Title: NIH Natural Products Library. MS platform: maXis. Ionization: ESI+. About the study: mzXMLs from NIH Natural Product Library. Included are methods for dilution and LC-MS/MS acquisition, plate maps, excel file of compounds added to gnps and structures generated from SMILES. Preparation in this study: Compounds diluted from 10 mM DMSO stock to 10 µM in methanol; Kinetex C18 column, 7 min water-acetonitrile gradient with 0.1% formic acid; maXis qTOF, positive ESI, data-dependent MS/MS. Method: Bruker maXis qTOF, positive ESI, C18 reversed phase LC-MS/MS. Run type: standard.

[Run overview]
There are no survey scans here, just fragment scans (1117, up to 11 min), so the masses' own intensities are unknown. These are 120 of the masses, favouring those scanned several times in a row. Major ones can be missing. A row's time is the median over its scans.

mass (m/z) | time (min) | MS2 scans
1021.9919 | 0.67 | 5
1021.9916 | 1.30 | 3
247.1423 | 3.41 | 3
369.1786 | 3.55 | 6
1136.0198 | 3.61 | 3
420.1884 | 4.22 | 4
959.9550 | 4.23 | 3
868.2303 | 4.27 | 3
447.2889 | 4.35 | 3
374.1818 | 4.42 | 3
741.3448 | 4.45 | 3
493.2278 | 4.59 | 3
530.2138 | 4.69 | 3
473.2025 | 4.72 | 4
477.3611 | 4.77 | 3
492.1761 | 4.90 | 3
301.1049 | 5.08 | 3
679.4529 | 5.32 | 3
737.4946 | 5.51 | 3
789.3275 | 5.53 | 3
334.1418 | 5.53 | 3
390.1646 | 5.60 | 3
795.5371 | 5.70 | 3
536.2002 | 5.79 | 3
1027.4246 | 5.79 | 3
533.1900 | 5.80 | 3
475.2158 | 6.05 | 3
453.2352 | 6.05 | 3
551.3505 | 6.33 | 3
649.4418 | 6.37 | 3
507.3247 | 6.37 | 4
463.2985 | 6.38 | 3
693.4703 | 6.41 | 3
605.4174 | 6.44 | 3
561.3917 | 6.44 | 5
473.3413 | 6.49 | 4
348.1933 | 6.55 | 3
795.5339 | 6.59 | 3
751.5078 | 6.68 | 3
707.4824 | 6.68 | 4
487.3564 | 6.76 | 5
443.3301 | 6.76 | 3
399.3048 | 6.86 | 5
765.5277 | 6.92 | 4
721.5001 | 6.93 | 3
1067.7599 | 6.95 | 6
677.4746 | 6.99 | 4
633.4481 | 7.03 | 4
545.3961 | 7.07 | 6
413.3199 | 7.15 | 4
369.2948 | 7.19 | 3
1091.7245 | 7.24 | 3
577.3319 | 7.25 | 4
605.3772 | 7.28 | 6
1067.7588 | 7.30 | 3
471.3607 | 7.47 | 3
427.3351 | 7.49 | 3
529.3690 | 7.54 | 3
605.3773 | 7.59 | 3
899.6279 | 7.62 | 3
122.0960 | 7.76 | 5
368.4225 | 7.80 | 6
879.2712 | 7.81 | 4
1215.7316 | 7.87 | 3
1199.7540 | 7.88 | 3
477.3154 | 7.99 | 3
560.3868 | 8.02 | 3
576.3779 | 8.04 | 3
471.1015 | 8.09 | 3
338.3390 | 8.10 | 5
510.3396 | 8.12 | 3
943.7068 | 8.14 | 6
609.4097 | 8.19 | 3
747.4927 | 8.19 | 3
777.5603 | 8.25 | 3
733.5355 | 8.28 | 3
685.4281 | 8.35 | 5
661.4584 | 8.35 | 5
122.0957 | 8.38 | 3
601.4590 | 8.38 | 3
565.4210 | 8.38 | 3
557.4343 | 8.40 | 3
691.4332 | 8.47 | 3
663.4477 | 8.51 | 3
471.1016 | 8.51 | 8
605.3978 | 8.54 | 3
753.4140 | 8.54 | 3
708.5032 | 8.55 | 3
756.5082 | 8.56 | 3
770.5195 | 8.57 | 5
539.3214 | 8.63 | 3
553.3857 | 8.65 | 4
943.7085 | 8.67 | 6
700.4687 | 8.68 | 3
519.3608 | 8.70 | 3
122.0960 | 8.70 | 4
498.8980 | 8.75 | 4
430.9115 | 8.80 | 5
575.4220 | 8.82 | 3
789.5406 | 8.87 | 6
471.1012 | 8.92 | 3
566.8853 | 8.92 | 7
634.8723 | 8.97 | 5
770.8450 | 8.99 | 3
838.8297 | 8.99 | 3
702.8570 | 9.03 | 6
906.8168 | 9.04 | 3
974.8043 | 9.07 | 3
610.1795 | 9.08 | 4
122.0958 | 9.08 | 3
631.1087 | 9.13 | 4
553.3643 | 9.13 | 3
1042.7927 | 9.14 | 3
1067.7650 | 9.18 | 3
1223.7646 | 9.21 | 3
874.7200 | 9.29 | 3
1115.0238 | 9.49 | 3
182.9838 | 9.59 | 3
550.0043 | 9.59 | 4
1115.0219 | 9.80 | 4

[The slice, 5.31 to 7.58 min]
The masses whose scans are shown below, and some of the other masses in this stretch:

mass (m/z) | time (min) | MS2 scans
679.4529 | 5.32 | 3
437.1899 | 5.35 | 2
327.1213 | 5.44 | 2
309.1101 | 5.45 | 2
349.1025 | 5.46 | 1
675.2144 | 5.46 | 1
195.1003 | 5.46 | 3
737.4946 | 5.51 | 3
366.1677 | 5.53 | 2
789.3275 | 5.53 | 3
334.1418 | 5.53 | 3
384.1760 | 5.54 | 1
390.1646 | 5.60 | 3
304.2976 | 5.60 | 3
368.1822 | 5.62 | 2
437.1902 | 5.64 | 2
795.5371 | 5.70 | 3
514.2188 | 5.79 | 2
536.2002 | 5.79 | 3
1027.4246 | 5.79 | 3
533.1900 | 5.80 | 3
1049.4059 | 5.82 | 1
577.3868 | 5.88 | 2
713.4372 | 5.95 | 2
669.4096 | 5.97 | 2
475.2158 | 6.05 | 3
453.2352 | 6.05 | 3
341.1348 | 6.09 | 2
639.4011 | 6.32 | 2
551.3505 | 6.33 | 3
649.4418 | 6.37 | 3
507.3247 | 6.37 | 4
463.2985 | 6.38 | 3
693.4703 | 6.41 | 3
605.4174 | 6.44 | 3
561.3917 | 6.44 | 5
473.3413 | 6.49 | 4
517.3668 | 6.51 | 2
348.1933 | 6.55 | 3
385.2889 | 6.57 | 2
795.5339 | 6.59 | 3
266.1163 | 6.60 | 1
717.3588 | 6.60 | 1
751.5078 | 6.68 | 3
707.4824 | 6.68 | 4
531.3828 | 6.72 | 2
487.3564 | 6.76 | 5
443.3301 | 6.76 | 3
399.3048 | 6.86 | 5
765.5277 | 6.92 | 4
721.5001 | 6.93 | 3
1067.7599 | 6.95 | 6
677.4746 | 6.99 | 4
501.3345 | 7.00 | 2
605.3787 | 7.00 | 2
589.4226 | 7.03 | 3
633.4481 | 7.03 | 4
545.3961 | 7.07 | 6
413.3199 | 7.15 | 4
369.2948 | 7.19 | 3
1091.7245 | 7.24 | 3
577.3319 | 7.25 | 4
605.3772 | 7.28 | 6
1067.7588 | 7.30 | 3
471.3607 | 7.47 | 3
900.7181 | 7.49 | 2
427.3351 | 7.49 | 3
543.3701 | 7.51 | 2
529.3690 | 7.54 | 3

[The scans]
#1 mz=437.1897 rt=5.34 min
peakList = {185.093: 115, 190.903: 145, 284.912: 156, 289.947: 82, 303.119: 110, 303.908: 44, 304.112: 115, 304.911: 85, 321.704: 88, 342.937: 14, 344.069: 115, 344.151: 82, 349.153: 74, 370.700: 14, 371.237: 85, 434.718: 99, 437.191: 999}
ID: Tentative composition C24H30NaO6+. A better scan would help confirm this.

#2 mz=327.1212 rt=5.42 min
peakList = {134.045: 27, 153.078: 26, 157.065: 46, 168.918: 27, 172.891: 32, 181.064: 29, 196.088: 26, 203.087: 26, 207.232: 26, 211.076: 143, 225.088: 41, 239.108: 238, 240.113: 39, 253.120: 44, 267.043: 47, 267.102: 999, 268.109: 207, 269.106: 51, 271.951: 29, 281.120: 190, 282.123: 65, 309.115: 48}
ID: C19H19O5+; most likely C19H18O5 as [M+H]+. No structure assigned. (p = 0.84). Class: Coumarins and derivatives.
Assigned peaks: 157.065 C11H9O+; 211.076 C14H11O2+; 239.108 C16H15O2+ loss of C3H4O3; 267.102 C17H15O3+ loss of C2H4O2; 281.120 C18H17O3+ loss of CH2O2; 309.115 C19H17O4+ loss of H2O
Possible structures for C19H18O5 [M+H]+ (probability): Cc1c(CCC(=O)O)c(=O)oc2cc3oc4c(c3cc12)CCCC4 (0.52); Cc1cc(=O)oc2c1cc(CCC(=O)O)c1oc3c(c12)CCCC3 (in silico) (0.03); other (0.45)

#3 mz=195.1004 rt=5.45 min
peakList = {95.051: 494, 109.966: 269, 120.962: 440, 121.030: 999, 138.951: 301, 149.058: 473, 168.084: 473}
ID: C11H15O3+; most likely C11H14O3 as [M+H]+. No structure assigned. Some main peaks are unassigned, so the spectrum may be mixed.

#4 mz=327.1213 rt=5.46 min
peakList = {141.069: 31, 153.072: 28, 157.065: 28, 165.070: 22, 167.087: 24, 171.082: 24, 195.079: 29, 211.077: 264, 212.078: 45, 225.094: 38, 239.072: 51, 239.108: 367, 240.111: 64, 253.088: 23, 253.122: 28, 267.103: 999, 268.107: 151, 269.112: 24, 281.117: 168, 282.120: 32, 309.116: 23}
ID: C19H19O5+; most likely C19H18O5 as [M+H]+. No structure assigned. (p = 0.85). Class: Coumarins and derivatives.
Assigned peaks: 211.077 C14H11O2+; 239.072 C15H11O3+ loss of C4H8O2; 239.108 C16H15O2+ loss of C3H4O3; 267.103 C17H15O3+ loss of C2H4O2; 281.117 C18H17O3+ loss of CH2O2
Possible structures for C19H18O5 [M+H]+ (probability): Cc1c(CCC(=O)O)c(=O)oc2cc3oc4c(c3cc12)CCCC4 (0.52); Cc1cc(=O)oc2c1cc(CCC(=O)O)c1oc3c(c12)CCCC3 (in silico) (0.03); other (0.45)

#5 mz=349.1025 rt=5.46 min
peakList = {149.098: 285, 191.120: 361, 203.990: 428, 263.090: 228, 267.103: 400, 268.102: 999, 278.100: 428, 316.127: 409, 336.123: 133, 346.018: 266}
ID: Elutes with scan 2, and together they fit one molecule, C19H18O5, as [M+H]+ there and [M+Na]+ here. The ion is then C19H18NaO5+.

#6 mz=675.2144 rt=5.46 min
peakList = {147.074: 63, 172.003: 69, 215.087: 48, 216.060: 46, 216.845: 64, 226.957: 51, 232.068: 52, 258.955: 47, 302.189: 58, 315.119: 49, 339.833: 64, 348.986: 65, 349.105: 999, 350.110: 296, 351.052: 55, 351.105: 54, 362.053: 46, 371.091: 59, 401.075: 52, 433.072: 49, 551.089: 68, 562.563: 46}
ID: Appears at about the same time as scan 2, and the two masses fit one molecule, C19H18O5, as [M+H]+ there and [2M+Na]+ here. That would make the ion C38H36NaO10+.
Assigned peaks: 215.087 C17H11+; 401.075 C25H14NaO4+

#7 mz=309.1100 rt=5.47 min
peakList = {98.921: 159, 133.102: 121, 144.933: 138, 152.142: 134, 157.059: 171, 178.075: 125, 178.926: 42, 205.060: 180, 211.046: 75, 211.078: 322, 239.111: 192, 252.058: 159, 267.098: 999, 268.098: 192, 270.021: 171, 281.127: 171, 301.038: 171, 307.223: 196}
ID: Elutes with scan 2, and together they fit one molecule, C19H18O5, as [M+H]+ there and [M+H-H2O]+ here. That would make the ion C19H17O4+.

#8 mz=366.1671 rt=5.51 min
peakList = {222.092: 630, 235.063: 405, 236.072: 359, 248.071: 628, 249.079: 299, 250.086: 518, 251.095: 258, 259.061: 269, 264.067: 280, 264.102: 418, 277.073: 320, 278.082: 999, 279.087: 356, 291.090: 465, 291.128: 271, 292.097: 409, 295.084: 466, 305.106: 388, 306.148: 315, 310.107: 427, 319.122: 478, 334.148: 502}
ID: Ion formula C22H24NO4+; adduct and structure open. (p = 0.97).
Assigned peaks: 222.092 C15H12NO+; 236.072 C15H10NO2+; 248.071 C16H10NO2+; 250.086 C16H12NO2+; 264.067 C16H10NO3+; 264.102 C17H14NO2+; 278.082 C17H12NO3+ loss of C5H12O; 292.097 C18H14NO3+ loss of C4H10O; 306.148 C20H20NO2+ loss of C2H4O2; 310.107 C18H16NO4+ loss of C4H8; 334.148 C21H20NO3+ loss of CH4O

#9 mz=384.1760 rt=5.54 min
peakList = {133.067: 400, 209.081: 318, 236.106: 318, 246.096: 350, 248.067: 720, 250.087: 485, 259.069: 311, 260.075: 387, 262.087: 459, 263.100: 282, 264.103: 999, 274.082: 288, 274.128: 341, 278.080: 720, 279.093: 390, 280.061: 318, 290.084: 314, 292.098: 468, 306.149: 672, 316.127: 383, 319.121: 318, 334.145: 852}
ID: Tentatively peniprequinolone, COc1ccc(C2(O)c3c(ccc(CC=C(C)C)c3O)N=C(O)C2OC)cc1 (C22H25NO5, [M+H]+). (p = 0.51).
Assigned peaks: 209.081 C11H13O4+; 250.087 C16H12NO2+; 264.103 C17H14NO2+; 306.149 C20H20NO2+ loss of C2H6O3; 334.145 C21H20NO3+
Possible structures for C22H25NO5 [M+H]+ (probability): peniprequinolone, COc1ccc(C2(O)c3c(ccc(CC=C(C)C)c3O)N=C(O)C2OC)cc1 (0.51); other (0.49)

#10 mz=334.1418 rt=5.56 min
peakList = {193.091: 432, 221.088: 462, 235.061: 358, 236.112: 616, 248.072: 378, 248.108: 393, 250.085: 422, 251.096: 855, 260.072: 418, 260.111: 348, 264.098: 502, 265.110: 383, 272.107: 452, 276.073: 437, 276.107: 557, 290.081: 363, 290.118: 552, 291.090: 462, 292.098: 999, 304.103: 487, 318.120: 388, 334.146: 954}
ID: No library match. Formula: undetermined. Neutral losses: C3H6 to 292.098.

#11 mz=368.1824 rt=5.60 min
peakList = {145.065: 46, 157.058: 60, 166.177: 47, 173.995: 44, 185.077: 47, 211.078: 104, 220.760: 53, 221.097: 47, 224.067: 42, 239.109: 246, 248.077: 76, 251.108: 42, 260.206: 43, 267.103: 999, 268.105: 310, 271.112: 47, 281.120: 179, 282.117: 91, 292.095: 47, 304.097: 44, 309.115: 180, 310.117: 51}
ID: Tentative composition C22H26NO4+. (p = 0.58).
Assigned peaks: 145.065 C10H9O+; 211.078 C14H11O2+; 221.097 C16H13O+; 239.109 C16H15O2+; 251.108 C17H15O2+; 267.103 C17H15O3+; 271.112 C20H15O+; 281.120 C18H17O3+ loss of C4H9NO; 309.115 C19H17O4+ loss of C3H9N

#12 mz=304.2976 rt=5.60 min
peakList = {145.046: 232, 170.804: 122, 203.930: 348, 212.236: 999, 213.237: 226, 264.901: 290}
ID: [M]+ of C21H38N; a weak lead is Benzododecinium, CCCCCCCCCCCC[N+](C)(C)Cc1ccccc1 or something close to it. Some main peaks are unassigned, so the spectrum may be mixed.

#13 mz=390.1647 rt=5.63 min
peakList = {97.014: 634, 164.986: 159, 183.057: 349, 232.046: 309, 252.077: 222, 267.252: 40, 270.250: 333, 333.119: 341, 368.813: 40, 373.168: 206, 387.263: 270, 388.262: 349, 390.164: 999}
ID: C23H21FN3O2+; most likely C23H20FN3O2 as [M+H]+. No structure assigned. A better scan would help confirm this. (p = 0.74).
Assigned peaks: 252.077 C14H10N3O2+; 390.164 C23H21FN3O2+ precursor
Possible structures for C23H20FN3O2 [M+H]+ (probability): O=C(NCC1CCCO1)c1cc2c([nH]c3ccccc32)c(-c2ccc(F)cc2)n1 (0.28); other (0.72)

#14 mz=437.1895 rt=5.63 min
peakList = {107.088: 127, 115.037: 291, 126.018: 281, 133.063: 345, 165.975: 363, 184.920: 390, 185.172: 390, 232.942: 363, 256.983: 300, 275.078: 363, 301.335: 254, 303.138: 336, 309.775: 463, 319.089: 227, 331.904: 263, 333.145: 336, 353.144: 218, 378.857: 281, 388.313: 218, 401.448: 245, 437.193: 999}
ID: Tentative composition C24H30NaO6+. This ion alone may not settle the call. Some main peaks are unassigned, so the spectrum may be mixed.

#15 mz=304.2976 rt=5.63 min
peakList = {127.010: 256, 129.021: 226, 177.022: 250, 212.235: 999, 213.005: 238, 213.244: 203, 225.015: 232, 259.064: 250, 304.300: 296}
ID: Ion formula C21H38N+; adduct and structure open. A better scan would help confirm this. Some main peaks are unassigned, so the spectrum may be mixed.

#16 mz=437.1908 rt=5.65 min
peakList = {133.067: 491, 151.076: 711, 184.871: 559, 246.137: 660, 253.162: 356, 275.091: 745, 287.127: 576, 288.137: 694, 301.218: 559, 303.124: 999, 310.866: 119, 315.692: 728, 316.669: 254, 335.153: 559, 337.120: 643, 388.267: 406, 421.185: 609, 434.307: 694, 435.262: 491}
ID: Tentative composition C24H30NaO6+. This ion alone may not settle the call. (p = 0.72).
Assigned peaks: 151.076 C9H11O2+; 253.162 C18H21O+; 335.153 C18H23O6+

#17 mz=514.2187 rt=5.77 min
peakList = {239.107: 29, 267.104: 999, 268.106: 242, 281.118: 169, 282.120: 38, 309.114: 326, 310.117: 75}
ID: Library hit: Cc1c(CCC(=O)N2CCC(C(=O)O)(c3ccccc3)CC2)c(=O)oc2cc3oc4c(c3cc12)CCCC4; C31H31NO6; [M+H]+. Belongs to Phenylpropanoids and polyketides / Coumarins and derivatives.
Assigned peaks: 239.107 C16H15O2+; 267.104 C17H15O3+ (piece *Cc1c(C)c2cc3c4c(oc3cc2oc1=O)CCCC4); 281.118 C18H17O3+ (piece *CCc1c(C)c2cc3c4c(oc3cc2oc1=O)CCCC4); 309.114 C19H17O4+ (piece *C(=O)CCc1c(C)c2cc3c4c(oc3cc2oc1=O)CCCC4)

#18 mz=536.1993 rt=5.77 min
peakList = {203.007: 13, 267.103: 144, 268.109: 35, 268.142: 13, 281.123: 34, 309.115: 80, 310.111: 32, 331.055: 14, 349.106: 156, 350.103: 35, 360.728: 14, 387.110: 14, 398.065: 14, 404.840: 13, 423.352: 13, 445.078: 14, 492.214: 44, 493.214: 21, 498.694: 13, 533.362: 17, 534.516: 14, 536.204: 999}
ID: Appears at about the same time as scan 17, and the two masses fit one molecule, C31H31NO6, as [M+H]+ there and [M+Na]+ here. Tentatively Cc1c(CCC(=O)N2CCC(C(=O)O)(c3ccccc3)CC2)c(=O)oc2cc3oc4c(c3cc12)CCCC4 (C31H31NO6, [M+Na]+). (p = 0.65). Class: Coumarins and derivatives. This ion alone may not settle the call.
Assigned peaks: 267.103 C17H15O3+; 309.115 C19H17O4+; 310.111 C18H16NO4+; 331.055 C18H12NaO5+; 492.214 C30H31NNaO4+ loss of CO2; 536.204 C31H31NNaO6+ precursor

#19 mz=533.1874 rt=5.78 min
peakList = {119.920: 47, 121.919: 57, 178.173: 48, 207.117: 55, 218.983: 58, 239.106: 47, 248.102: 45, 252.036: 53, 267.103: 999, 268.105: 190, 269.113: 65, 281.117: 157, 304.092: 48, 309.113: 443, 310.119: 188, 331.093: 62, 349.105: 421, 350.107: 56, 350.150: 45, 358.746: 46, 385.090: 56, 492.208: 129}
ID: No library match. Candidate ion formulas, none certain: C24H29N4O10+, score 0.12.

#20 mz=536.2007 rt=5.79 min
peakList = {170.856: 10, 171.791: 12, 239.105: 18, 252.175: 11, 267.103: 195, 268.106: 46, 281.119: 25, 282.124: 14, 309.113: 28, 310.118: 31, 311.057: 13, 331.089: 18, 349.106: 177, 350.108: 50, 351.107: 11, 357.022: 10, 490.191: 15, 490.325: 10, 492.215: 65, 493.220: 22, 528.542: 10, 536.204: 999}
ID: Comes out with scan 17, and the two masses fit one molecule, C31H31NO6, as [M+H]+ there and [M+Na]+ here. Tentatively Cc1c(CCC(=O)N2CCC(C(=O)O)(c3ccccc3)CC2)c(=O)oc2cc3oc4c(c3cc12)CCCC4 (C31H31NO6, [M+Na]+). (p = 0.65). Class: Coumarins and derivatives. This ion alone may not settle the call.
Assigned peaks: 267.103 C17H15O3+; 281.119 C18H17O3+; 311.057 C17H11O6+; 351.107 C24H15O3+; 492.215 C30H31NNaO4+ loss of CO2; 536.204 C31H31NNaO6+ precursor

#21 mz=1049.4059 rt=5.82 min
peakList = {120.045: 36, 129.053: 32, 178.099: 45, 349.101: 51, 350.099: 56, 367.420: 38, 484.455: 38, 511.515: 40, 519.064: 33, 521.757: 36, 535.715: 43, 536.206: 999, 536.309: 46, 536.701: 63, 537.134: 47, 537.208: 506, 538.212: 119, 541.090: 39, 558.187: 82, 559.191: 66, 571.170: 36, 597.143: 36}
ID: Elutes with scan 17, and together they fit one molecule, C31H31NO6, as [M+H]+ there and [2M+Na]+ here. That would make the ion C62H62N2NaO12+.

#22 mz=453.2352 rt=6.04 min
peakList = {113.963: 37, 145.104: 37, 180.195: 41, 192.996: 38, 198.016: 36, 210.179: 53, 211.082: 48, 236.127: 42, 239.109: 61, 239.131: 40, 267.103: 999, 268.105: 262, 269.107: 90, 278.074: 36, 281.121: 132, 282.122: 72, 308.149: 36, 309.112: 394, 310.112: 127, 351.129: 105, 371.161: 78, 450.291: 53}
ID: Tentative composition C26H33N2O5+. (p = 0.57).
Assigned peaks: 236.127 C13H18NO3+; 239.109 C16H15O2+; 267.103 C17H15O3+; 281.121 C18H17O3+; 309.112 C19H17O4+; 310.112 C18H16NO4+
Possible structures for C26H32N2O5 [M+H]+ (probability): Cc1c(CCC(=O)NCCCN2CCOCC2)c(=O)oc2cc3oc4c(c3cc12)CCCC4 (0.21); Cc1c(CCC(=O)N(C(=O)NC(C)C)C(C)C)c(=O)oc2cc3oc4c(c3cc12)CCCC4 (0.07); other (0.72)

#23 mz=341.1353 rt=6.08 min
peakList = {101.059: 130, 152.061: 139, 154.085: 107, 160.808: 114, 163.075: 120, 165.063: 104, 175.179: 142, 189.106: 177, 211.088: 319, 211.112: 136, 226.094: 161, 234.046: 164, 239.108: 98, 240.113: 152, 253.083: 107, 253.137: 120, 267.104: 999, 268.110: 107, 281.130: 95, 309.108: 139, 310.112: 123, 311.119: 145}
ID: Tentative composition C18H22NaO5+. (p = 0.53).
Assigned peaks: 101.059 C5H9O2+; 239.108 C16H15O2+; 253.083 C14H14NaO3+ loss of C4H8O2; 267.104 C17H15O3+; 309.108 C17H18NaO4+ loss of CH4O

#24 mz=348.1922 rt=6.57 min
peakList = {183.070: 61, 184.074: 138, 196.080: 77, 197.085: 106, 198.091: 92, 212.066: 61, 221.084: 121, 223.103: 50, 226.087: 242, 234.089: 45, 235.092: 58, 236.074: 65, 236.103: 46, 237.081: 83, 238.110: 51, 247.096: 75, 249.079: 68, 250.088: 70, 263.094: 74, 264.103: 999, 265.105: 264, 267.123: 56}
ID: [M+H]+ of C23H25NO2; a weak lead is Mahanine, CC(C)=CCCC1(C)C=Cc2c(c(C)cc3c2[nH]c2cc(O)ccc23)O1 or something close to it. (p = 0.55). Class: Indoles and derivatives.
Assigned peaks: 198.091 C13H12NO+; 226.087 C14H12NO2+; 234.089 C16H12NO+; 236.074 C15H10NO2+; 250.088 C16H12NO2+ loss of C7H14; 264.103 C17H14NO2+ loss of C6H12
Possible structures for C23H25NO2 [M+H]+ (probability): Mahanine, CC(C)=CCCC1(C)C=Cc2c(c(C)cc3c2[nH]c2cc(O)ccc23)O1 (0.24); CC(C)=CCCC1Oc2c(C)cc3c([nH]c4cc(O)ccc43)c2C=C1C (0.17); Pyrafoline D, CC(C)=CCCC1(C)C=Cc2c(ccc3c2[nH]c2cc(O)c(C)cc23)O1 (0.09); C=C(C)CCCC1(C)C=Cc2c(cc(O)c3c2[nH]c2ccc(C)cc23)O1 (in silico) (0.04); other (0.46)

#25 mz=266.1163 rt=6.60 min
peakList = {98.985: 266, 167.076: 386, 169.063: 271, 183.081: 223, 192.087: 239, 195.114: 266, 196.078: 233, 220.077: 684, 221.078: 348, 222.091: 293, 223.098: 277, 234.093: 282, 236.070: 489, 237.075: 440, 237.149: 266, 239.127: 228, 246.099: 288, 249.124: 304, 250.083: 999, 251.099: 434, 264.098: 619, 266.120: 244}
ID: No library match. Formula: undetermined. Neutral losses: CH4O to 234.093, C2H6O to 220.077.

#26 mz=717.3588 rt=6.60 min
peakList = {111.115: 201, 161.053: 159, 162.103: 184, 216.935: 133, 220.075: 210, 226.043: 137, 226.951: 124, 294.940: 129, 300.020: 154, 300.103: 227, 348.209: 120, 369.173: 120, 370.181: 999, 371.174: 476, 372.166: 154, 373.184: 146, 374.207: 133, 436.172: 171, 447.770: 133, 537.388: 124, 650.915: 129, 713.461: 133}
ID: Appears at about the same time as scan 24, and together they fit one molecule, C23H25NO2, as [M+H]+ there and [2M+Na]+ here. [2M+Na]+ of C23H25NO2; a weak lead is Mahanine, CC(C)=CCCC1(C)C=Cc2c(c(C)cc3c2[nH]c2cc(O)ccc23)O1 or something close to it. (p = 0.51). Class: Indoles and derivatives. This ion alone may not settle the call.
Assigned peaks: 161.053 C3H10N2NaO4+; 374.207 C23H29NNaO2+

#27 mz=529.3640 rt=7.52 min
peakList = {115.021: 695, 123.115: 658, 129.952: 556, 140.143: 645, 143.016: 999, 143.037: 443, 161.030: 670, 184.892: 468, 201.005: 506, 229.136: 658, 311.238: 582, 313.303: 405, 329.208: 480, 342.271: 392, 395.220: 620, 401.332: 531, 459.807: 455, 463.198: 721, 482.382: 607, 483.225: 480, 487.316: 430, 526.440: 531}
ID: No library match. Formula: undetermined. Neutral losses: C3H6 to 487.316. By mass alone: 140.143 C9H18N+.

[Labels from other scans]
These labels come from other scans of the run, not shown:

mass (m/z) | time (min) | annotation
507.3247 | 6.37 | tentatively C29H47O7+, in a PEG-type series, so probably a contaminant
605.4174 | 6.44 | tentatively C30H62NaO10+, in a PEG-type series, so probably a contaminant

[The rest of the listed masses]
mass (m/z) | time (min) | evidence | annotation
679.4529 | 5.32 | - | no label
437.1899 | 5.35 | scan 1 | tentatively C24H30NaO6+
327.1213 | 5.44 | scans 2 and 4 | probably C19H18O5 [M+H]+
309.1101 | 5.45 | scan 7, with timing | probably [M+H-H2O]+ of the molecule that gives 327.1213 (C19H18O5)
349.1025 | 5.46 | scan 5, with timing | probably [M+Na]+ of the molecule that gives 327.1213 (C19H18O5)
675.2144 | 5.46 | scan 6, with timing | probably [2M+Na]+ of the molecule that gives 327.1213 (C19H18O5)
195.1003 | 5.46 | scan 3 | probably C11H14O3 [M+H]+ (the spectrum may be mixed)
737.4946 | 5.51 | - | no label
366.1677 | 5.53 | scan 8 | C22H24NO4+
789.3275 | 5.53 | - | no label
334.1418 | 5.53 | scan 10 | no label
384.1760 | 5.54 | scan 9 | tentatively peniprequinolone, C22H25NO5 [M+H]+
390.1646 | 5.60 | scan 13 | probably C23H20FN3O2 [M+H]+
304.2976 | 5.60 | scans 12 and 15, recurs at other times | tentatively Benzododecinium or an isomer, C21H38N [M]+ (the spectrum may be mixed), usually a lab contaminant (perhaps background, or a peak's tail)
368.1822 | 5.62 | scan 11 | tentatively C22H26NO4+
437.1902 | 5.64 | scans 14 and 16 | tentatively C24H30NaO6+ (the spectrum may be mixed)
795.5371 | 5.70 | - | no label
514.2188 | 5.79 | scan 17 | putatively Cc1c(CCC(=O)N2CCC(C(=O)O)(c3ccccc3)CC2)c(=O)oc2cc3oc4c(c3cc12)CCCC4, C31H31NO6 [M+H]+
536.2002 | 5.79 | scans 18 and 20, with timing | probably [M+Na]+ of the molecule that gives 514.2188 (C31H31NO6)
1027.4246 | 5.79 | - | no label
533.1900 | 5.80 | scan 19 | no label
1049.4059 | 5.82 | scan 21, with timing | probably [2M+Na]+ of the molecule that gives 514.2188 (C31H31NO6)
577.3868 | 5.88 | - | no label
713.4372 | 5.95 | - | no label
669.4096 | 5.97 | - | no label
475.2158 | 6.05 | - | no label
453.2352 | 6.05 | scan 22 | tentatively C26H33N2O5+
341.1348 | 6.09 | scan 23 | tentatively C18H22NaO5+
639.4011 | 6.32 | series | likely an ethoxylated polymer, one of a series 44.026 Da apart in neutral mass
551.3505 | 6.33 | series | likely an ethoxylated polymer, one of a series 44.026 Da apart in neutral mass
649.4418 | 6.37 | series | likely an ethoxylated polymer, one of a series 44.026 Da apart in neutral mass
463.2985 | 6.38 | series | likely an ethoxylated polymer, one of a series 44.026 Da apart in neutral mass
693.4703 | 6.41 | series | likely an ethoxylated polymer, one of a series 44.026 Da apart in neutral mass
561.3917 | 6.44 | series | likely an ethoxylated polymer, one of a series 44.026 Da apart in neutral mass
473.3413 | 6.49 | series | likely an ethoxylated polymer, one of a series 44.026 Da apart in neutral mass
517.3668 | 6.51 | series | likely an ethoxylated polymer, one of a series 44.026 Da apart in neutral mass
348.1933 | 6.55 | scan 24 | tentatively Mahanine or an isomer, C23H25NO2 [M+H]+
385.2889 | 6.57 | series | likely an ethoxylated polymer, one of a series 44.026 Da apart in neutral mass
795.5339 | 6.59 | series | likely an ethoxylated polymer, one of a series 44.026 Da apart in neutral mass
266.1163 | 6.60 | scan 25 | no label
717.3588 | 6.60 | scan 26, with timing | probably [2M+Na]+ of the molecule that gives 348.1933 (tentatively Mahanine or an isomer)
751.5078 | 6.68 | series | likely an ethoxylated polymer, one of a series 44.026 Da apart in neutral mass
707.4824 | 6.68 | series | likely an ethoxylated polymer, one of a series 44.026 Da apart in neutral mass
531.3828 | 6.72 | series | likely an ethoxylated polymer, one of a series 44.026 Da apart in neutral mass
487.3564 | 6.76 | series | likely an ethoxylated polymer, one of a series 44.026 Da apart in neutral mass
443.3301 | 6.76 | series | likely an ethoxylated polymer, one of a series 44.026 Da apart in neutral mass
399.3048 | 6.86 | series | likely an ethoxylated polymer, one of a series 44.026 Da apart in neutral mass
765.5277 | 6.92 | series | likely an ethoxylated polymer, one of a series 44.026 Da apart in neutral mass
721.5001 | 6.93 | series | likely an ethoxylated polymer, one of a series 44.026 Da apart in neutral mass
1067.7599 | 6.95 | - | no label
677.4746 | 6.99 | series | likely an ethoxylated polymer, one of a series 44.026 Da apart in neutral mass
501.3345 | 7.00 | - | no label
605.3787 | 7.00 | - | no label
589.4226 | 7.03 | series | likely an ethoxylated polymer, one of a series 44.026 Da apart in neutral mass
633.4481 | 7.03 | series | likely an ethoxylated polymer, one of a series 44.026 Da apart in neutral mass
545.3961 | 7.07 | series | likely an ethoxylated polymer, one of a series 44.026 Da apart in neutral mass
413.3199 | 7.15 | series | likely an ethoxylated polymer, one of a series 44.026 Da apart in neutral mass
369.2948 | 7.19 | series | likely an ethoxylated polymer, one of a series 44.026 Da apart in neutral mass
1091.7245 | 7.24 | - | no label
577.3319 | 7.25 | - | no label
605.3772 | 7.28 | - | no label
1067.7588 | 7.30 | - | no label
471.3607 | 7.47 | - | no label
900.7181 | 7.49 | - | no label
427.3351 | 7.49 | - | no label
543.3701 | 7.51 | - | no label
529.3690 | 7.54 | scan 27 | no label

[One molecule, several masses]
- At 5.44 min, 4 masses probably come from one molecule, C19H18O5: 327.1213 [M+H]+, 349.1025 [M+Na]+, 309.1101 [M+H-H2O]+ and 675.2144 [2M+Na]+.
- At 5.79 min, 3 masses probably come from one molecule, putatively Cc1c(CCC(=O)N2CCC(C(=O)O)(c3ccccc3)CC2)c(=O)oc2cc3oc4c(c3cc12)CCCC4 (C31H31NO6): 514.2188 [M+H]+, 536.2002 [M+Na]+ and 1049.4059 [2M+Na]+.
- At 6.55 min, 2 masses probably come from one molecule, tentatively Mahanine or an isomer (C23H25NO2): 348.1933 [M+H]+ and 717.3588 [2M+Na]+.